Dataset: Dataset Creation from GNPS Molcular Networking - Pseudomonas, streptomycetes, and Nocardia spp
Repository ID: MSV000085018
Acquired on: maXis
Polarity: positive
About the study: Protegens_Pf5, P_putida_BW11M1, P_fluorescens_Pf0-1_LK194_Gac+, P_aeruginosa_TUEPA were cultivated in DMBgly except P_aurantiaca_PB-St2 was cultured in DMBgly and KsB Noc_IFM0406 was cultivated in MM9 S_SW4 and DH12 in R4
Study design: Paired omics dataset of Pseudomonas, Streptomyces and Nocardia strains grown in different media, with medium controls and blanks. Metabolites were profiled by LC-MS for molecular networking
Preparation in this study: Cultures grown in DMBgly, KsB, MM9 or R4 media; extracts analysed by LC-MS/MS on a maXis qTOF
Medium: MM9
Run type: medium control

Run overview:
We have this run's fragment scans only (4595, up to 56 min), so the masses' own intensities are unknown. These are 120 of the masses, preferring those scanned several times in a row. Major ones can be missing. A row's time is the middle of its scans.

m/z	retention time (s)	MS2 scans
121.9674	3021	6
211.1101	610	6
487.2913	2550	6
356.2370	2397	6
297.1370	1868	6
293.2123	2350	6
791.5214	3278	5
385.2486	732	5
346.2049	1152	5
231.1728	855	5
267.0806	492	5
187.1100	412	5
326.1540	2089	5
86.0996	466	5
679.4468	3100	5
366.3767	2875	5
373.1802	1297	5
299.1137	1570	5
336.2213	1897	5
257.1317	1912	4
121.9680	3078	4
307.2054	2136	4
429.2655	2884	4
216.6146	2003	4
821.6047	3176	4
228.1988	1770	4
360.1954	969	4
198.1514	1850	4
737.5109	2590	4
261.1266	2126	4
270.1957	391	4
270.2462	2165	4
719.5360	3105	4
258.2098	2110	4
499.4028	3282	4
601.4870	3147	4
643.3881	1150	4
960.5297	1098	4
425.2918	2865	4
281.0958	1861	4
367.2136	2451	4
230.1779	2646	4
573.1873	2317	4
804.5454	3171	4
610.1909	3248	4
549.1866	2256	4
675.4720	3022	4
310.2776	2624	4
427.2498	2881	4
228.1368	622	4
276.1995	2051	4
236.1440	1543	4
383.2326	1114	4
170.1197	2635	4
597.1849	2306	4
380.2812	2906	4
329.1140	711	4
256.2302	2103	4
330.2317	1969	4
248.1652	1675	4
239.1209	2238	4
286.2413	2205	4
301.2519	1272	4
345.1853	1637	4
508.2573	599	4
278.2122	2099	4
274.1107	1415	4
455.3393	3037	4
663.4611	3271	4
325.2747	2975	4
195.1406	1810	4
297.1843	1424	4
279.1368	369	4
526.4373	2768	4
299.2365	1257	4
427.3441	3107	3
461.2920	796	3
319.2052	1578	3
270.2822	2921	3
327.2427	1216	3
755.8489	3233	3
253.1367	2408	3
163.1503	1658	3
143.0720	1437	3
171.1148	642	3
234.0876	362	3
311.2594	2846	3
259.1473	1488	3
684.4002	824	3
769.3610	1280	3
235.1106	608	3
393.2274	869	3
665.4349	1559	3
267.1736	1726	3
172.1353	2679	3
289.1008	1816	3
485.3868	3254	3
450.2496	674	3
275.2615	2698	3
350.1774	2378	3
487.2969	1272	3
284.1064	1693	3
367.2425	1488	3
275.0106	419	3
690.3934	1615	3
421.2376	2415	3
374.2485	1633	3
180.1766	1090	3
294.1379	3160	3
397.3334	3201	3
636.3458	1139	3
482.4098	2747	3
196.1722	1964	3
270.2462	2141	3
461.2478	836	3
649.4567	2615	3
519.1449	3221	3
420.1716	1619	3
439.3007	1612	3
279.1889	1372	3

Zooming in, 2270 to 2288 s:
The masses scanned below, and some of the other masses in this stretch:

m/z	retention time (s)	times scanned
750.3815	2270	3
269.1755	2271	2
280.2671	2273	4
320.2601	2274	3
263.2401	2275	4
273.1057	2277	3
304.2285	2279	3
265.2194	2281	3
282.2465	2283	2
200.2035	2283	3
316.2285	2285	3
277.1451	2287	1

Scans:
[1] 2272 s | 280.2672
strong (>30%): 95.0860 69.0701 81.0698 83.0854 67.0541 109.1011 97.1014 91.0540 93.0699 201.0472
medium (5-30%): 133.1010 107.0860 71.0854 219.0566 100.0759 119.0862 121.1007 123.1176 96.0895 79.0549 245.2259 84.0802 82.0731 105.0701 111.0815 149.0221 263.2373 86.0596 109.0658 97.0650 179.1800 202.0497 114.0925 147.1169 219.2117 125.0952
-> Tentatively the lipid FA 18:2 amide (C18H33NO, [M+H]+). This scan alone may not settle the call. Confidence 0.60.
Peak assignments:
  67.0541 C5H7+
  69.0701 C5H9+
  71.0854 C5H11+
  79.0549 C6H7+
  81.0698 C6H9+
  83.0854 C6H11+
  84.0802 C5H10N+
  86.0596 C4H8NO+
  91.0540 C7H7+
  93.0699 C7H9+
  95.0860 C7H11+
  97.0650 C6H9O+
  97.1014 C7H13+
  100.0759 C5H10NO+
  105.0701 C8H9+
  107.0860 C8H11+
  109.0658 C7H9O+
  109.1011 C8H13+
  111.0815 C7H11O+
  119.0862 C9H11+
  121.1007 C9H13+
  123.1176 C9H15+
  133.1010 C10H13+
  147.1169 C11H15+
  179.1800 C13H23+
  219.2117 C16H27+
  245.2259 C18H29+
  263.2373 C18H31O+

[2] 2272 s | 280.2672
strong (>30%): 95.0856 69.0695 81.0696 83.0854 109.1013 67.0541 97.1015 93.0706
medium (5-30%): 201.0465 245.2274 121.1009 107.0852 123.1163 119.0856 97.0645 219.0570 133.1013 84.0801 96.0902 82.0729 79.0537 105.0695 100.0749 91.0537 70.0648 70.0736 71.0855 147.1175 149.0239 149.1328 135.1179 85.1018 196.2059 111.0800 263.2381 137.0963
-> Tentatively the lipid FA 18:2 amide (C18H33NO, [M+H]+). This scan alone may not settle the call. Confidence 0.59.
Peak assignments:
  67.0541 C5H7+
  69.0695 C5H9+
  70.0648 C4H8N+
  71.0855 C5H11+
  79.0537 C6H7+
  81.0696 C6H9+
  83.0854 C6H11+
  84.0801 C5H10N+
  85.1018 C6H13+
  91.0537 C7H7+
  93.0706 C7H9+
  95.0856 C7H11+
  97.0645 C6H9O+
  97.1015 C7H13+
  100.0749 C5H10NO+
  105.0695 C8H9+
  107.0852 C8H11+
  109.1013 C8H13+
  111.0800 C7H11O+
  119.0856 C9H11+
  121.1009 C9H13+
  123.1163 C9H15+
  133.1013 C10H13+
  135.1179 C10H15+
  137.0963 C9H13O+
  147.1175 C11H15+
  149.1328 C11H17+
  196.2059 C13H26N+
  245.2274 C18H29+
  263.2381 C18H31O+

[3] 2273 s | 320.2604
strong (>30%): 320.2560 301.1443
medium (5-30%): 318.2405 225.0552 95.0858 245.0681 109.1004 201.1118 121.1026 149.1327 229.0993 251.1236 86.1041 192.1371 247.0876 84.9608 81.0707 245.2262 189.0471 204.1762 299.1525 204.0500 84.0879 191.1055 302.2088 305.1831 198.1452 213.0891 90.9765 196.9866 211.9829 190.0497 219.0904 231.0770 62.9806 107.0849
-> Losses from the precursor: C2H5NO2 to 245.2262. Small ions: 149.1327 C11H17+, 95.0858 C7H11+. Formula: undetermined. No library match.

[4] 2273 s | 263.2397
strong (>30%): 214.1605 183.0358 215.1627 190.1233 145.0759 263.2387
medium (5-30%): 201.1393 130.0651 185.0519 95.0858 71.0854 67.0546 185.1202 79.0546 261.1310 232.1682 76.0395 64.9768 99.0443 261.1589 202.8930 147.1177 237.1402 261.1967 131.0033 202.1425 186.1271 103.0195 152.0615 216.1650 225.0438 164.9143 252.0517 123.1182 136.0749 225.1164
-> The ion is C18H31O+. This ion alone may not settle the call. Much of the strong signal is not assigned to this ion.

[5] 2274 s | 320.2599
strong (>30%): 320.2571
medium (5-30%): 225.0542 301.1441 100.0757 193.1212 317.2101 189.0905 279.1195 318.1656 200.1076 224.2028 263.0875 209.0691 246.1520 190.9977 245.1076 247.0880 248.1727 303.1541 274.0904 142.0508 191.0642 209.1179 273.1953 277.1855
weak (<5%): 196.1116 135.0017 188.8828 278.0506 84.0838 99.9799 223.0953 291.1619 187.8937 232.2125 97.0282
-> Small ions: 100.0757 C5H10NO+, 97.0282 C5H5O2+. Formula: undetermined. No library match.

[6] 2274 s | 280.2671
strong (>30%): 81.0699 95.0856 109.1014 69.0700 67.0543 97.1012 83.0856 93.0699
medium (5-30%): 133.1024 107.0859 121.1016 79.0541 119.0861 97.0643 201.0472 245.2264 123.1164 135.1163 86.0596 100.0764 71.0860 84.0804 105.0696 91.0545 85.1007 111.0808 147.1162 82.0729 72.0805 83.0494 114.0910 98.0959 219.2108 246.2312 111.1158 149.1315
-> The ion is C18H34NO+. Confidence 1.00. Class: Fatty Acyls.
Peak assignments:
  67.0543 C5H7+
  69.0700 C5H9+
  71.0860 C5H11+
  72.0805 C4H10N+
  79.0541 C6H7+
  81.0699 C6H9+
  83.0494 C5H7O+
  83.0856 C6H11+
  84.0804 C5H10N+
  85.1007 C6H13+
  86.0596 C4H8NO+
  91.0545 C7H7+
  93.0699 C7H9+
  95.0856 C7H11+
  97.0643 C6H9O+
  97.1012 C7H13+
  98.0959 C6H12N+
  100.0764 C5H10NO+
  105.0696 C8H9+
  107.0859 C8H11+
  109.1014 C8H13+
  111.0808 C7H11O+
  114.0910 C6H12NO+
  119.0861 C9H11+
  121.1016 C9H13+
  123.1164 C9H15+
  135.1163 C10H15+
  147.1162 C11H15+
  219.2108 C16H27+
  245.2264 C18H29+

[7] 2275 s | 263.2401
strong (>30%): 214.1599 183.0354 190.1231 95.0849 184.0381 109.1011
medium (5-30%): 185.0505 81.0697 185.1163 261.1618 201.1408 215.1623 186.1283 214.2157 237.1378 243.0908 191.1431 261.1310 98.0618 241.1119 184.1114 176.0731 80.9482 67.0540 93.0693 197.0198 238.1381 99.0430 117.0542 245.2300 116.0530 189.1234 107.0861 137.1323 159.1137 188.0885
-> Formula: undetermined. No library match.

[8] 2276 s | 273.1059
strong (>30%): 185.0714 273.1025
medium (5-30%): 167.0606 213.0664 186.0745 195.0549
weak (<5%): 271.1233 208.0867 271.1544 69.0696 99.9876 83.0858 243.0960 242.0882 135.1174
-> Formula candidates: C18H13N2O+, score 0.12. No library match.

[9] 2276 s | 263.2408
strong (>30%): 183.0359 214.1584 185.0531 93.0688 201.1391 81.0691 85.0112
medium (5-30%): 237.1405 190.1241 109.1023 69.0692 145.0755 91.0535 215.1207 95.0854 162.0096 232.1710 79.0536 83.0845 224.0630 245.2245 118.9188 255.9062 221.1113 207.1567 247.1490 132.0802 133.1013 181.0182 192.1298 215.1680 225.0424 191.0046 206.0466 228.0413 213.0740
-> Formula: undetermined. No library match.

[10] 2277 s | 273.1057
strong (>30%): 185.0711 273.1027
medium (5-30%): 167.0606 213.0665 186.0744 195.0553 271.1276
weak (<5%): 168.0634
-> Tentatively phenyl(9H-pyrido[3,4-b]indol-1-yl)methanone, O=C(c1ccccc1)c1nccc2c1[nH]c1ccccc12 (C18H12N2O, [M+H]+). Confidence 0.69.
Chance of each structure for C18H12N2O [M+H]+:
  phenyl(9H-pyrido[3,4-b]indol-1-yl)methanone, O=C(c1ccccc1)c1nccc2c1[nH]c1ccccc12, p=0.69
  other, p=0.31
Peak assignments:
  167.0606 C11H7N2+
  185.0711 C11H9N2O+
  195.0553 C12H7N2O+
  273.1027 C18H13N2O+ precursor

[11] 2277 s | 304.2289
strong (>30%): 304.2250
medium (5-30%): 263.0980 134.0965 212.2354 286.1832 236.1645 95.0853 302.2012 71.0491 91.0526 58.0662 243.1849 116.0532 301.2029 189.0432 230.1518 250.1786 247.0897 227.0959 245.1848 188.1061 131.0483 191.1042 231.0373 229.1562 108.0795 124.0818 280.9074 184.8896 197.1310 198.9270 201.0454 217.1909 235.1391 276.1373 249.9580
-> Losses from the precursor: C5H8 to 236.1645. Small ions: 134.0965 C9H12N+, 95.0853 C7H11+, 71.0491 C4H7O+. Formula: undetermined. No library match.

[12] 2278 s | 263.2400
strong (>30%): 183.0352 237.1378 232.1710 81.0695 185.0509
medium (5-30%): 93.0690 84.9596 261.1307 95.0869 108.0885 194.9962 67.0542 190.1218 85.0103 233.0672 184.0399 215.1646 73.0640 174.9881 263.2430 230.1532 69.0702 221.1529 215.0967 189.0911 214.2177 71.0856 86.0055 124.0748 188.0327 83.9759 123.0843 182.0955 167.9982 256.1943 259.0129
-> Formula: undetermined. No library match.

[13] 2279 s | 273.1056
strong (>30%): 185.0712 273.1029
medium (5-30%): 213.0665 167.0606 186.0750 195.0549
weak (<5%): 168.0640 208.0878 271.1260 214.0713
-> Tentatively phenyl(9H-pyrido[3,4-b]indol-1-yl)methanone, O=C(c1ccccc1)c1nccc2c1[nH]c1ccccc12 (C18H12N2O, [M+H]+). Confidence 0.70.
Chance of each structure for C18H12N2O [M+H]+:
  phenyl(9H-pyrido[3,4-b]indol-1-yl)methanone, O=C(c1ccccc1)c1nccc2c1[nH]c1ccccc12, p=0.70
  other, p=0.30
Peak assignments:
  167.0606 C11H7N2+
  185.0712 C11H9N2O+
  195.0549 C12H7N2O+
  273.1029 C18H13N2O+ precursor

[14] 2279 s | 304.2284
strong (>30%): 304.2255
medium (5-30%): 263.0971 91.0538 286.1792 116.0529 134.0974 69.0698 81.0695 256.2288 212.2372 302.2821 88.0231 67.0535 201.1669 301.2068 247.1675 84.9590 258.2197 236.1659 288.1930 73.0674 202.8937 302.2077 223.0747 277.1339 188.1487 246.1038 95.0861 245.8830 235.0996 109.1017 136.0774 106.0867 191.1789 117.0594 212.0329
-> Ion formula probably C17H31NNaO2+. This ion alone may not settle the call.

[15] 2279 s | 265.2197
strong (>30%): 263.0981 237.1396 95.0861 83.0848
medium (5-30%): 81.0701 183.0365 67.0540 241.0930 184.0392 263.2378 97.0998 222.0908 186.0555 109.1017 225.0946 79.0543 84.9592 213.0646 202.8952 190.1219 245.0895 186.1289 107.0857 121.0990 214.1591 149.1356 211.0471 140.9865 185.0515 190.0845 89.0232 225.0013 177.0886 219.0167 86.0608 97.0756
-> Formula: undetermined. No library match.

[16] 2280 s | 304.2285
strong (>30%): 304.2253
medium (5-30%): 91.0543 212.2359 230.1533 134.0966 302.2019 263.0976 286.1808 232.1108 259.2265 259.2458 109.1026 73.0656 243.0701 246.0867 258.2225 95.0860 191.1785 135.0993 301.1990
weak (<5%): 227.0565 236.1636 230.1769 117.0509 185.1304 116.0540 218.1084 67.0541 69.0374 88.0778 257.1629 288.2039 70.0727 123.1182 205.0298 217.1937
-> Ion formula probably C17H31NNaO2+. This ion alone may not settle the call.

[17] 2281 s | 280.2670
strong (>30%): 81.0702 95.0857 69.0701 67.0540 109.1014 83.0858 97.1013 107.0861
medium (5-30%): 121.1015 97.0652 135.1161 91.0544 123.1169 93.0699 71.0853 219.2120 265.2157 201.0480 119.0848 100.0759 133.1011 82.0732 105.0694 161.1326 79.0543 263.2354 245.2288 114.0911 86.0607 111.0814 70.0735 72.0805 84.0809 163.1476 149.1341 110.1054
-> The ion is C18H34NO+. Confidence 1.00.
Peak assignments:
  67.0540 C5H7+
  69.0701 C5H9+
  71.0853 C5H11+
  72.0805 C4H10N+
  79.0543 C6H7+
  81.0702 C6H9+
  83.0858 C6H11+
  84.0809 C5H10N+
  86.0607 C4H8NO+
  91.0544 C7H7+
  93.0699 C7H9+
  95.0857 C7H11+
  97.0652 C6H9O+
  97.1013 C7H13+
  100.0759 C5H10NO+
  105.0694 C8H9+
  107.0861 C8H11+
  109.1014 C8H13+
  111.0814 C7H11O+
  114.0911 C6H12NO+
  119.0848 C9H11+
  121.1015 C9H13+
  123.1169 C9H15+
  133.1011 C10H13+
  135.1161 C10H15+
  163.1476 C12H19+

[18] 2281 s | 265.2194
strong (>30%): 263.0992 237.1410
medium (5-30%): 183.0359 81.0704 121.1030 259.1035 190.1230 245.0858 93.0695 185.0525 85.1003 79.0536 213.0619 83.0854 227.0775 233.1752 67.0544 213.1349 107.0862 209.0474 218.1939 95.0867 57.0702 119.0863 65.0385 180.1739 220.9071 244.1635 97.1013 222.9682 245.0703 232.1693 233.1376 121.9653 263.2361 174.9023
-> Ion formula probably C17H29O2+. This ion alone may not settle the call. Much of the strong signal is not assigned to this ion.

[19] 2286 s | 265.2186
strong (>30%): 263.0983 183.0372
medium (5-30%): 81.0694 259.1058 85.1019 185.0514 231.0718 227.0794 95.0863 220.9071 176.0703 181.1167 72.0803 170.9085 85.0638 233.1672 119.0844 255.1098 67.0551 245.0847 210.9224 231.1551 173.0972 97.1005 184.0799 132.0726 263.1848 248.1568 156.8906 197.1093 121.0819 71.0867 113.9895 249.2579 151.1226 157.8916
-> Ion formula probably C17H29O2+. Much of the strong signal is not assigned to this ion.

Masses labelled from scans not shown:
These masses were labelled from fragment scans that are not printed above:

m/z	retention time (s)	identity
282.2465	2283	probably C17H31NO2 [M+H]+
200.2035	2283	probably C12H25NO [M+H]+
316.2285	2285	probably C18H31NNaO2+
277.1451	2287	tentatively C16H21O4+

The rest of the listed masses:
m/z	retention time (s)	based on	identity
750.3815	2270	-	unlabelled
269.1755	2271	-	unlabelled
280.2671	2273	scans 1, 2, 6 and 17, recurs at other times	tentatively FA 18:2 amide, C18H33NO [M+H]+ (perhaps background, or a peak's tail)
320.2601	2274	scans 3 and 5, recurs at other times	unlabelled (perhaps background, or a peak's tail)
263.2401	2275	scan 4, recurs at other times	probably C18H31O+ (the spectrum may be mixed) (perhaps background, or a peak's tail)
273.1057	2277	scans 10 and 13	tentatively phenyl(9H-pyrido[3,4-b]indol-1-yl)methanone, C18H12N2O [M+H]+
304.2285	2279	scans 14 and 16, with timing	probably [M+Na]+ of the molecule that gives 282.2465 (C17H31NO2)
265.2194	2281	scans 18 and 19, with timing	probably [M+H-NH3]+ of the molecule that gives 282.2465 (C17H31NO2)

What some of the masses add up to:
- At 2283 s, 3 masses probably come from one molecule, C17H31NO2: 282.2465 [M+H]+, 304.2285 [M+Na]+ and 265.2194 [M+H-NH3]+.